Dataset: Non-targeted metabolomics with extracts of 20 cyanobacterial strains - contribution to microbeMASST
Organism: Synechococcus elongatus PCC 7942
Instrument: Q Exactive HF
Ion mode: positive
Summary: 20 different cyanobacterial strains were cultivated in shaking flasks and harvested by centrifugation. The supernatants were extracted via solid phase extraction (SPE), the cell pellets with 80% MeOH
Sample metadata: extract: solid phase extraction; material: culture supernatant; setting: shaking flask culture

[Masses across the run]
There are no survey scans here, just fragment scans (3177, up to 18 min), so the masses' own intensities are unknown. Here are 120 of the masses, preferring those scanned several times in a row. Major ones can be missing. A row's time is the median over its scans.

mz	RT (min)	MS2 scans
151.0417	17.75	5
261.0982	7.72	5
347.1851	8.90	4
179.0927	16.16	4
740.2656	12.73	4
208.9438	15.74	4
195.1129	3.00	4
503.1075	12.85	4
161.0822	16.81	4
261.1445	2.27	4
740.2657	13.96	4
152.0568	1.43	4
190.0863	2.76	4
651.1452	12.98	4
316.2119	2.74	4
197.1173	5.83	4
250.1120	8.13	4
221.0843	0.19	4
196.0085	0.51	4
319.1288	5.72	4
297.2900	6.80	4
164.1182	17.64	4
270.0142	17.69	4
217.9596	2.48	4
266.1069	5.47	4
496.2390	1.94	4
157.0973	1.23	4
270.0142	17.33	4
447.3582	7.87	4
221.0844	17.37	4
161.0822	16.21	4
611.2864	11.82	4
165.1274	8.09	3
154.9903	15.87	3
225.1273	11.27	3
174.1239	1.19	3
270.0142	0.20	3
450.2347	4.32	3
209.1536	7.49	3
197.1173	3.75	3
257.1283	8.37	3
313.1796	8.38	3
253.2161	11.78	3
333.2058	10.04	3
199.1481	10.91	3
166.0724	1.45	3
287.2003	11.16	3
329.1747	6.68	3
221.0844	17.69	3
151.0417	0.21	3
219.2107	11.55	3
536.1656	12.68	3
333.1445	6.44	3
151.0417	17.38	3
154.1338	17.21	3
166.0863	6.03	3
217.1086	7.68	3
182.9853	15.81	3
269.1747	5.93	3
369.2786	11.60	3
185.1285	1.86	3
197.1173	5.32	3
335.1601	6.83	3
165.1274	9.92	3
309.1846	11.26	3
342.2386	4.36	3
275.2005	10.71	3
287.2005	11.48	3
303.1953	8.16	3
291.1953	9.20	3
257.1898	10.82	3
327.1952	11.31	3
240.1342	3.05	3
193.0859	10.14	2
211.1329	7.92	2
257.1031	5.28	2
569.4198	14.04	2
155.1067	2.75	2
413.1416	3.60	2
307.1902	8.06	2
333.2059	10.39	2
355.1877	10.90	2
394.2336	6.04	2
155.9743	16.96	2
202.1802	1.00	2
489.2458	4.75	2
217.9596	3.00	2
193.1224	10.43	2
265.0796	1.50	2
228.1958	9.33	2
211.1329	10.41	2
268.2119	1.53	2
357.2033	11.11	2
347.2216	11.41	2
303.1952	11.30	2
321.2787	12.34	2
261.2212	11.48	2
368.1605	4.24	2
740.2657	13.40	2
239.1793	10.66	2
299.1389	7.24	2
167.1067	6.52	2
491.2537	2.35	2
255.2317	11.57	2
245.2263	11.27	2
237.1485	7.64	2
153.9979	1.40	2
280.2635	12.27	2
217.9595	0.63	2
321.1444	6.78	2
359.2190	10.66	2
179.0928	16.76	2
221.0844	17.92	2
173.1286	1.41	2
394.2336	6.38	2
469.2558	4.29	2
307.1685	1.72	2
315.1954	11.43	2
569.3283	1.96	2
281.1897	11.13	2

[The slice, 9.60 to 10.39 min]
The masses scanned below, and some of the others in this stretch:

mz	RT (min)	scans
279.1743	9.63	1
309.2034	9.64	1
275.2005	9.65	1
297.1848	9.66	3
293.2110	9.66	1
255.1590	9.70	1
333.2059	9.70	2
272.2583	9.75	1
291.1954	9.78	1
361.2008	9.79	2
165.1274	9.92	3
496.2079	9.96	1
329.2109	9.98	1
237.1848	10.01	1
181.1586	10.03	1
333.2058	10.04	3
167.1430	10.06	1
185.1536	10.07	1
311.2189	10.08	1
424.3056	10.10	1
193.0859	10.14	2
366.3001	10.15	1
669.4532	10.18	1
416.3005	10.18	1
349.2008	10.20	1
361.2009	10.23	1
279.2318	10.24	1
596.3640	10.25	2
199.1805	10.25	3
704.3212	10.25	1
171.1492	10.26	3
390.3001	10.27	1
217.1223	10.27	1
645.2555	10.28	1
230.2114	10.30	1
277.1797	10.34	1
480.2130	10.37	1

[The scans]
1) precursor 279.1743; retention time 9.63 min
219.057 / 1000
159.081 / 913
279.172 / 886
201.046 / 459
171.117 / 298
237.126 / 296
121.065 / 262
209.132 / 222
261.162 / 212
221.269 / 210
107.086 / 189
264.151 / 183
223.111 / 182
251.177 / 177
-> Ion formula probably C20H23O+. Confidence 0.69.
Peak assignments:
107.086 C8H11+
121.065 C8H9O+
159.081 C11H11O+
171.117 C13H15+
209.132 C16H17+ loss of C4H6O
223.111 C16H15O+ loss of C4H8
264.151 C19H20O+•
279.172 C20H23O+ precursor

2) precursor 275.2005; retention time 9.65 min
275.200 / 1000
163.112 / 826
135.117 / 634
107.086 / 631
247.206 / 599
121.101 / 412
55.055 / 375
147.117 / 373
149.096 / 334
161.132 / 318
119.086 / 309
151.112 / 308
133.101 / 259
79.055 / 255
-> Ion formula C18H27O2+; adduct and structure open. Confidence 1.00.
Peak assignments:
55.055 C4H7+
79.055 C6H7+
107.086 C8H11+
119.086 C9H11+
121.101 C9H13+
133.101 C10H13+
135.117 C10H15+
147.117 C11H15+
149.096 C10H13O+
151.112 C10H15O+
161.132 C12H17+
163.112 C11H15O+
247.206 C17H27O+ loss of CO
275.200 C18H27O2+ precursor

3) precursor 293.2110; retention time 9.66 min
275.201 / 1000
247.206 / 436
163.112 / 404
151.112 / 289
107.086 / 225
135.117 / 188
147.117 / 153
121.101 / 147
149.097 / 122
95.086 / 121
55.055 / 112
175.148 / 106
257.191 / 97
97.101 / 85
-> Ion formula C18H29O3+; adduct and structure open. Confidence 1.00.
Peak assignments:
55.055 C4H7+
95.086 C7H11+
97.101 C7H13+
107.086 C8H11+
121.101 C9H13+
135.117 C10H15+
147.117 C11H15+
149.097 C10H13O+
151.112 C10H15O+
163.112 C11H15O+
175.148 C13H19+
247.206 C17H27O+ loss of CH2O2
257.191 C18H25O+ loss of 2 H2O
275.201 C18H27O2+ loss of H2O
Candidates for C18H28O3 [M+H]+, with the chance of each:
FA 18:4+1O, CCC=CCC1C(=O)C=CC1CCCCCCCC(=O)O (18%)
10-OPDA, CCC=CCC1C=CC(=O)C1CCCCCCCC(=O)O (11%)
other (71%)

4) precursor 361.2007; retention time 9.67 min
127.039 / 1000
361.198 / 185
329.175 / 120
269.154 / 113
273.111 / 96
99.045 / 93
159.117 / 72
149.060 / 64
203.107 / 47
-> Ion formula C21H29O5+; adduct and structure open. Confidence 0.98.
Peak assignments:
99.045 C5H7O2+
127.039 C6H7O3+
149.060 C9H9O2+
159.117 C12H15+
203.107 C13H15O2+
269.154 C18H21O2+ loss of C3H8O3
329.175 C20H25O4+ loss of CH4O
361.198 C21H29O5+ precursor

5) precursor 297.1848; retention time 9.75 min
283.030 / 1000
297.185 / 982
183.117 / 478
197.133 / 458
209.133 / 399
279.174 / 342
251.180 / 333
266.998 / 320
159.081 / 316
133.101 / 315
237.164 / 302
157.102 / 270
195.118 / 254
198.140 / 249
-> Neutral losses: CH2O2 to 251.180, C2H4O2 to 237.164. Small ions: 157.102 C12H13+, 133.101 C10H13+.

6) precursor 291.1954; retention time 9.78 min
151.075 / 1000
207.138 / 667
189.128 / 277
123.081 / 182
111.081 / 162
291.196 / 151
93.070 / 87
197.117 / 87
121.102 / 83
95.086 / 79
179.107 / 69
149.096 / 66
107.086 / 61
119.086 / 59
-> Ion formula C18H27O3+; adduct and structure open. Confidence 0.97.
Peak assignments:
93.070 C7H9+
95.086 C7H11+
107.086 C8H11+
111.081 C7H11O+
119.086 C9H11+
121.102 C9H13+
123.081 C8H11O+
149.096 C10H13O+
151.075 C9H11O2+
179.107 C11H15O2+
189.128 C13H17O+
197.117 C11H17O3+ loss of C7H10
207.138 C13H19O2+ loss of C5H8O
291.196 C18H27O3+ precursor

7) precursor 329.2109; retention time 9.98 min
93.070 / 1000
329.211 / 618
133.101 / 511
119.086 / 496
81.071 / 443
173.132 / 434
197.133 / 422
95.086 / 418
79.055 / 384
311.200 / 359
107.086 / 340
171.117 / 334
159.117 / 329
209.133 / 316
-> Ion formula C21H29O3+; adduct and structure open. Confidence 0.99.
Peak assignments:
79.055 C6H7+
81.071 C6H9+
93.070 C7H9+
95.086 C7H11+
107.086 C8H11+
119.086 C9H11+
133.101 C10H13+
159.117 C12H15+
171.117 C13H15+
173.132 C13H17+
197.133 C15H17+
209.133 C16H17+
329.211 C21H29O3+ precursor

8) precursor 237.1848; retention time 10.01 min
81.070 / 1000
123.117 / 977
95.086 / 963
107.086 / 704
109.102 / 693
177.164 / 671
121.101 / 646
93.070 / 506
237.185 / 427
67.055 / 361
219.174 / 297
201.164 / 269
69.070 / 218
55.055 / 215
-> Ion formula C15H25O2+; adduct and structure open. Confidence 1.00.
Peak assignments:
55.055 C4H7+
67.055 C5H7+
69.070 C5H9+
81.070 C6H9+
93.070 C7H9+
95.086 C7H11+
107.086 C8H11+
109.102 C8H13+
121.101 C9H13+
123.117 C9H15+
177.164 C13H21+ loss of C2H4O2
201.164 C15H21+ loss of 2 H2O
219.174 C15H23O+ loss of H2O
237.185 C15H25O2+ precursor

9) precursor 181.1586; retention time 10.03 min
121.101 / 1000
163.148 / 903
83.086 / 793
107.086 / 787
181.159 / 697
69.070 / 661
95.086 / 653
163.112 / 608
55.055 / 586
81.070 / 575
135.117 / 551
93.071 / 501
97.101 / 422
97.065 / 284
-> Ion formula C12H21O+; adduct and structure open. Confidence 1.00.
Peak assignments:
55.055 C4H7+
69.070 C5H9+
81.070 C6H9+
83.086 C6H11+ loss of C6H10O
93.071 C7H9+ loss of C5H12O
95.086 C7H11+ loss of C5H10O
97.065 C6H9O+ loss of C6H12
97.101 C7H13+ loss of C5H8O
107.086 C8H11+ loss of C4H10O
121.101 C9H13+ loss of C3H8O
135.117 C10H15+ loss of C2H6O
163.148 C12H19+ loss of H2O
181.159 C12H21O+ precursor

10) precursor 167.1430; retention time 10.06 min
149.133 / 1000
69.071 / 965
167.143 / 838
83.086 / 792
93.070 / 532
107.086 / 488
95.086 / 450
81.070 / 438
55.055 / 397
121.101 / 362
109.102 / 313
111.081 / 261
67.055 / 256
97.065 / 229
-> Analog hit: 12-Hydroxy lauric acid | O=C(O)CCCCCCCCCCCO | [M+H-2H2O]+ | delta -14.0157 | -CH2. Ion formula C11H19O+.
Peak assignments:
55.055 C4H7+
67.055 C5H7+
69.071 C5H9+ loss of C6H10O
81.070 C6H9+ loss of C5H10O
83.086 C6H11+ loss of C5H8O
93.070 C7H9+ loss of C4H10O
95.086 C7H11+ loss of C4H8O
97.065 C6H9O+ loss of C5H10
107.086 C8H11+ loss of C3H8O
109.102 C8H13+ loss of C3H6O
111.081 C7H11O+ loss of C4H8
121.101 C9H13+ loss of C2H6O
149.133 C11H17+ loss of H2O
167.143 C11H19O+ precursor

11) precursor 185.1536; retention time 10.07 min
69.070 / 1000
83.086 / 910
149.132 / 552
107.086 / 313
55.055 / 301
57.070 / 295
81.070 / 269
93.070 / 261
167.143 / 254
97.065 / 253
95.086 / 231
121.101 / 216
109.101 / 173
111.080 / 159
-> Likely delta-Undecalactone, CCCCCCC1CCCC(=O)O1 or a close isomer (C11H20O2, [M+H]+). Confidence 0.79.
Peak assignments:
55.055 C4H7+
57.070 C4H9+
69.070 C5H9+
81.070 C6H9+
83.086 C6H11+
93.070 C7H9+
95.086 C7H11+ loss of C4H10O2
97.065 C6H9O+ loss of C5H12O
107.086 C8H11+
109.101 C8H13+ loss of C3H8O2
111.080 C7H11O+ loss of C4H10O
121.101 C9H13+
149.132 C11H17+ loss of 2 H2O
167.143 C11H19O+ loss of H2O
Candidates, with the chance of each:
delta-Undecalactone, CCCCCCC1CCCC(=O)O1 as [M+H]+ (31%)
11-hydroxyundecanoic acid, O=C(O)CCCCCCCCCCO as [M+H-H2O]+ (6%)
CCCCCCC1(C)CCC(=O)O1 as [M+H]+ (4%)
other (59%)

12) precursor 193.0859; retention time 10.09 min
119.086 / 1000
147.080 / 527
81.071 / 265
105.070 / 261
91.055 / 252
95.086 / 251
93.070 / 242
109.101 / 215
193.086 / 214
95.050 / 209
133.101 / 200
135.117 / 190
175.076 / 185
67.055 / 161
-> Ion formula C11H13O3+; adduct and structure open. Confidence 0.99.
Peak assignments:
67.055 C5H7+
81.071 C6H9+
91.055 C7H7+
93.070 C7H9+
95.050 C6H7O+ loss of C5H6O2
95.086 C7H11+ loss of C4H2O3
105.070 C8H9+ loss of C3H4O3
109.101 C8H13+ loss of C3O3
119.086 C9H11+ loss of C2H2O3
147.080 C10H11O+ loss of CH2O2
175.076 C11H11O2+ loss of H2O
193.086 C11H13O3+ precursor

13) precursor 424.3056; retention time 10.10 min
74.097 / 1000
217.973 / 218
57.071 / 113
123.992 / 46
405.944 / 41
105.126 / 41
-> Ion formula probably C24H42NO5+. Confidence 0.71.
Peak assignments:
57.071 C4H9+
74.097 C4H12N+

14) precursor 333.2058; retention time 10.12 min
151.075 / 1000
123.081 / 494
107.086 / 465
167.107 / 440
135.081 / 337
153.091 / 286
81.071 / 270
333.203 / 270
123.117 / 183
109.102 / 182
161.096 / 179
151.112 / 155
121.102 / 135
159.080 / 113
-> Ion formula C20H29O4+; adduct and structure open. Confidence 1.00.
Peak assignments:
81.071 C6H9+
107.086 C8H11+
109.102 C8H13+
121.102 C9H13+
123.081 C8H11O+
123.117 C9H15+
135.081 C9H11O+
151.075 C9H11O2+
151.112 C10H15O+
153.091 C9H13O2+
159.080 C11H11O+
161.096 C11H13O+
167.107 C10H15O2+
333.203 C20H29O4+ precursor

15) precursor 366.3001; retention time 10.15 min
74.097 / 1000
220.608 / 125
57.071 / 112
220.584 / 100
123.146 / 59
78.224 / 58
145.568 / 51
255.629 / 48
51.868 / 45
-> Ion C22H40NO3+, likely [M+H]+ of C22H39NO3; structure open. Confidence 0.71.
Peak assignments:
57.071 C4H9+
74.097 C4H12N+

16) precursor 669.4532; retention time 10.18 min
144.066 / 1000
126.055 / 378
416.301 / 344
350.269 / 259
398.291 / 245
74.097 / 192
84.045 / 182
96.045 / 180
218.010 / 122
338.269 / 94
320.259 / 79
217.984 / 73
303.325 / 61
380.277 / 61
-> Small ions: 144.066 C6H10NO3+, 126.055 C6H8NO2+, 96.045 C5H6NO+, 84.045 C4H6NO+, 74.097 C4H12N+. Possible markers: 84.045 (glutamate or glutamine fragment).

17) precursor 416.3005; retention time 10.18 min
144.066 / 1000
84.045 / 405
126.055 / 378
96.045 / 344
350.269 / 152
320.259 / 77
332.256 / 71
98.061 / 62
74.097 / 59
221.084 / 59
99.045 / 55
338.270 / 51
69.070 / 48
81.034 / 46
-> Ion formula probably C22H42NO6+. Confidence 0.66.
Peak assignments:
69.070 C5H9+
74.097 C4H12N+
81.034 C5H5O+
84.045 C4H6NO+
96.045 C5H6NO+
98.061 C5H8NO+
99.045 C5H7O2+
126.055 C6H8NO2+
144.066 C6H10NO3+
320.259 C20H34NO2+
338.270 C20H36NO3+ loss of C2H6O3
350.269 C21H36NO3+

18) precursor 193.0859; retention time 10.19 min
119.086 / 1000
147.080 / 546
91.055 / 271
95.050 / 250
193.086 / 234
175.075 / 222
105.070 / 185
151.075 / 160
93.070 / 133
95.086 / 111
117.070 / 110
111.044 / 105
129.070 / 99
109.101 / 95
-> Ion formula C11H13O3+; adduct and structure open. Confidence 1.00.
Peak assignments:
91.055 C7H7+
93.070 C7H9+
95.050 C6H7O+ loss of C5H6O2
95.086 C7H11+ loss of C4H2O3
105.070 C8H9+ loss of C3H4O3
109.101 C8H13+ loss of C3O3
111.044 C6H7O2+ loss of C5H6O
117.070 C9H9+ loss of C2H4O3
119.086 C9H11+ loss of C2H2O3
129.070 C10H9+ loss of CH2O2 + H2O
147.080 C10H11O+ loss of CH2O2
151.075 C9H11O2+ loss of C2H2O
175.075 C11H11O2+ loss of H2O
193.086 C11H13O3+ precursor

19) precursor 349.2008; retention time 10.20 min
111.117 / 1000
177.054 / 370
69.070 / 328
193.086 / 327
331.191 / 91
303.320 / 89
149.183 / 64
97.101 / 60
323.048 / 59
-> Ion formula C20H29O5+; adduct and structure open. Confidence 0.99.
Peak assignments:
69.070 C5H9+
97.101 C7H13+
111.117 C8H15+
177.054 C10H9O3+
193.086 C11H13O3+
331.191 C20H27O4+ loss of H2O

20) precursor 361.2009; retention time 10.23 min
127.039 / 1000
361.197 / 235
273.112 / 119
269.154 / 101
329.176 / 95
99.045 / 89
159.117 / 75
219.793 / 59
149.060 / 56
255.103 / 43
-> Ion formula C21H29O5+; adduct and structure open. Confidence 0.98.
Peak assignments:
99.045 C5H7O2+
127.039 C6H7O3+
149.060 C9H9O2+
159.117 C12H15+
269.154 C18H21O2+ loss of C3H8O3
329.176 C20H25O4+ loss of CH4O

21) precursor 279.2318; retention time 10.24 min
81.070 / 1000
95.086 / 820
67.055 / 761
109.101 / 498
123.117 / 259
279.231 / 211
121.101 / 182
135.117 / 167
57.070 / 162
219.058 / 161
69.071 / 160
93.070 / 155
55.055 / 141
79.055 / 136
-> Ion formula C18H31O2+; adduct and structure open. Confidence 1.00. Class: Fatty Acyls.
Peak assignments:
55.055 C4H7+
57.070 C4H9+
67.055 C5H7+
69.071 C5H9+
79.055 C6H7+
81.070 C6H9+
93.070 C7H9+
95.086 C7H11+
109.101 C8H13+
121.101 C9H13+
123.117 C9H15+
135.117 C10H15+
279.231 C18H31O2+ precursor

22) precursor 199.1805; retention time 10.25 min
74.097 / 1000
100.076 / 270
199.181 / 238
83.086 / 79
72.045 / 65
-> Ion C11H23N2O+, likely [M+H]+ of C11H22N2O; structure open. Confidence 0.96. Class: Organic carbonic acids and derivatives.
Peak assignments:
72.045 C3H6NO+
74.097 C4H12N+
83.086 C6H11+
100.076 C5H10NO+ loss of C6H13N
199.181 C11H23N2O+ precursor
Candidates for C11H22N2O [M+H]+, with the chance of each:
3-cyclohexyl-1,1-diethylurea, CCN(CC)C(=O)NC1CCCCC1 (20%)
other (80%)

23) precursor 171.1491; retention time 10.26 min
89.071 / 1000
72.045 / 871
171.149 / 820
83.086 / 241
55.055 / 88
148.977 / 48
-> Ion C9H19N2O+, likely [M+H]+ of C9H18N2O; structure open. Confidence 0.90.
Peak assignments:
55.055 C4H7+
72.045 C3H6NO+ loss of C6H13N
83.086 C6H11+ loss of C3H8N2O
89.071 C3H9N2O+ loss of C6H10
171.149 C9H19N2O+ precursor
Candidates for C9H18N2O [M+H]+, with the chance of each:
3-Cyclohexyl-1,1-dimethylurea, CN(C)C(=O)NC1CCCCC1 (28%)
other (72%)

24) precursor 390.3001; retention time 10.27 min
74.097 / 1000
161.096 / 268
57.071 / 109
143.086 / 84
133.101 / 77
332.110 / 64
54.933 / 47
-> Ion formula C24H40NO3+; adduct and structure open. Confidence 0.97.
Peak assignments:
57.071 C4H9+
74.097 C4H12N+
133.101 C10H13+
143.086 C11H11+
161.096 C11H13O+

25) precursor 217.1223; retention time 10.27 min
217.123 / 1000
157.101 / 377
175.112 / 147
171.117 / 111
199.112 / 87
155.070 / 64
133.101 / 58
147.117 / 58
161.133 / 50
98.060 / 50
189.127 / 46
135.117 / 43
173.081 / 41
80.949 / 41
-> Ion formula C14H17O2+; adduct and structure open. Confidence 1.00.
Peak assignments:
133.101 C10H13+ loss of C4H4O2
135.117 C10H15+ loss of C4H2O2
147.117 C11H15+ loss of C3H2O2
157.101 C12H13+ loss of C2H4O2
161.133 C12H17+ loss of C2O2
171.117 C13H15+ loss of CH2O2
175.112 C12H15O+ loss of C2H2O
189.127 C13H17O+ loss of CO
199.112 C14H15O+ loss of H2O
217.123 C14H17O2+ precursor

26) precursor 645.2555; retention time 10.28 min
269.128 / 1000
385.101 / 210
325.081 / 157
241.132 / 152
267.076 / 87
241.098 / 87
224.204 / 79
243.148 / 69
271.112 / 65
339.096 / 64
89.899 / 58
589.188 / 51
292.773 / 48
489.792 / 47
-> Ion C34H37N4O9+, likely [M+H]+ of C34H36N4O9; structure open.

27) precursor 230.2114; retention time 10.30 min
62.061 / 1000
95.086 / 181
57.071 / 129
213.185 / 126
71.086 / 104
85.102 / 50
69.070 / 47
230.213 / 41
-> Tentatively N-(2-hydroxyethyl)undecanamide, CCCCCCCCCCC(=O)NCCO or a related isomer (C13H27NO2, [M+H]+). Confidence 0.51. Class: Organonitrogen compounds.
Peak assignments:
57.071 C4H9+
62.061 C2H8NO+
69.070 C5H9+
71.086 C5H11+
85.102 C6H13+
95.086 C7H11+
213.185 C13H25O2+ loss of NH3
230.213 C13H28NO2+ precursor

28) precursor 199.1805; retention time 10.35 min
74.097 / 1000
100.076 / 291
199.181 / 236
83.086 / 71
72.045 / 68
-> Ion C11H23N2O+, likely [M+H]+ of C11H22N2O; structure open. Confidence 0.96. Class: Organic carbonic acids and derivatives.
Peak assignments:
72.045 C3H6NO+
74.097 C4H12N+
83.086 C6H11+
100.076 C5H10NO+ loss of C6H13N
199.181 C11H23N2O+ precursor
Candidates for C11H22N2O [M+H]+, with the chance of each:
3-cyclohexyl-1,1-diethylurea, CCN(CC)C(=O)NC1CCCCC1 (20%)
other (80%)

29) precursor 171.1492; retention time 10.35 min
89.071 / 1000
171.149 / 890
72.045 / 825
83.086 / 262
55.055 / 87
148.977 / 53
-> Ion C9H19N2O+, likely [M+H]+ of C9H18N2O; structure open. Confidence 0.91.
Peak assignments:
55.055 C4H7+
72.045 C3H6NO+ loss of C6H13N
83.086 C6H11+ loss of C3H8N2O
89.071 C3H9N2O+ loss of C6H10
171.149 C9H19N2O+ precursor
Candidates for C9H18N2O [M+H]+, with the chance of each:
3-Cyclohexyl-1,1-dimethylurea, CN(C)C(=O)NC1CCCCC1 (28%)
other (72%)

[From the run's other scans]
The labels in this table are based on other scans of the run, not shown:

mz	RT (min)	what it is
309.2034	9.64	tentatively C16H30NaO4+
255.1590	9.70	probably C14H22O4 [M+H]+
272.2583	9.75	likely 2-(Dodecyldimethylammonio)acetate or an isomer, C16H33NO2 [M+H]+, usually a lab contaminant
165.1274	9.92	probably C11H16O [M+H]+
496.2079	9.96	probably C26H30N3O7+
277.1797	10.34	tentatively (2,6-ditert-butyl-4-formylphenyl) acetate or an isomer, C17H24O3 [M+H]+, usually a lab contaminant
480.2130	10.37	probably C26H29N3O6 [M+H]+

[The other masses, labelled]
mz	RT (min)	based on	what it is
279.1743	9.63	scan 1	tentatively C20H23O+
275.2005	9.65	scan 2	C18H27O2+
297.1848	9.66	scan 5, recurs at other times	not assigned (perhaps background, or a peak's tail)
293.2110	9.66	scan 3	C18H29O3+
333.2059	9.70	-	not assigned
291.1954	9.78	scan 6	C18H27O3+
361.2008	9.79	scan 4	C21H29O5+
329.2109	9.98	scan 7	C21H29O3+
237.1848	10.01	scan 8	C15H25O2+
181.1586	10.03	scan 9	C12H21O+
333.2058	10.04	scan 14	C20H29O4+
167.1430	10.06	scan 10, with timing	probably [M+H-H2O]+ of the molecule that gives 185.1536 (likely delta-Undecalactone or an isomer)
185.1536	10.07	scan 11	likely delta-Undecalactone or an isomer, C11H20O2 [M+H]+
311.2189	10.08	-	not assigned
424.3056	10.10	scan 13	tentatively C24H42NO5+
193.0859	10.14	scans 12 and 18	C11H13O3+
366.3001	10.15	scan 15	probably C22H39NO3 [M+H]+
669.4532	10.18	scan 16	not assigned
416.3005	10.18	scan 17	tentatively C22H42NO6+
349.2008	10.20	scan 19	C20H29O5+
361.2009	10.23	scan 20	C21H29O5+
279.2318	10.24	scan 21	C18H31O2+
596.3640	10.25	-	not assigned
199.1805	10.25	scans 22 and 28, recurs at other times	probably C11H22N2O [M+H]+ (perhaps background, or a peak's tail)
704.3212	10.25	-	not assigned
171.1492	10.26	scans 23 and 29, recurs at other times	probably C9H18N2O [M+H]+ (perhaps background, or a peak's tail)
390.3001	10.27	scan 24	C24H40NO3+
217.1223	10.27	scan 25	C14H17O2+
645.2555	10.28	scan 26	probably C34H36N4O9 [M+H]+
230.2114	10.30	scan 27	tentatively N-(2-hydroxyethyl)undecanamide or an isomer, C13H27NO2 [M+H]+

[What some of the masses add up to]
- At 10.07 min, 2 masses probably come from one molecule, likely delta-Undecalactone or an isomer (C11H20O2): 185.1536 [M+H]+ and 167.1430 [M+H-H2O]+.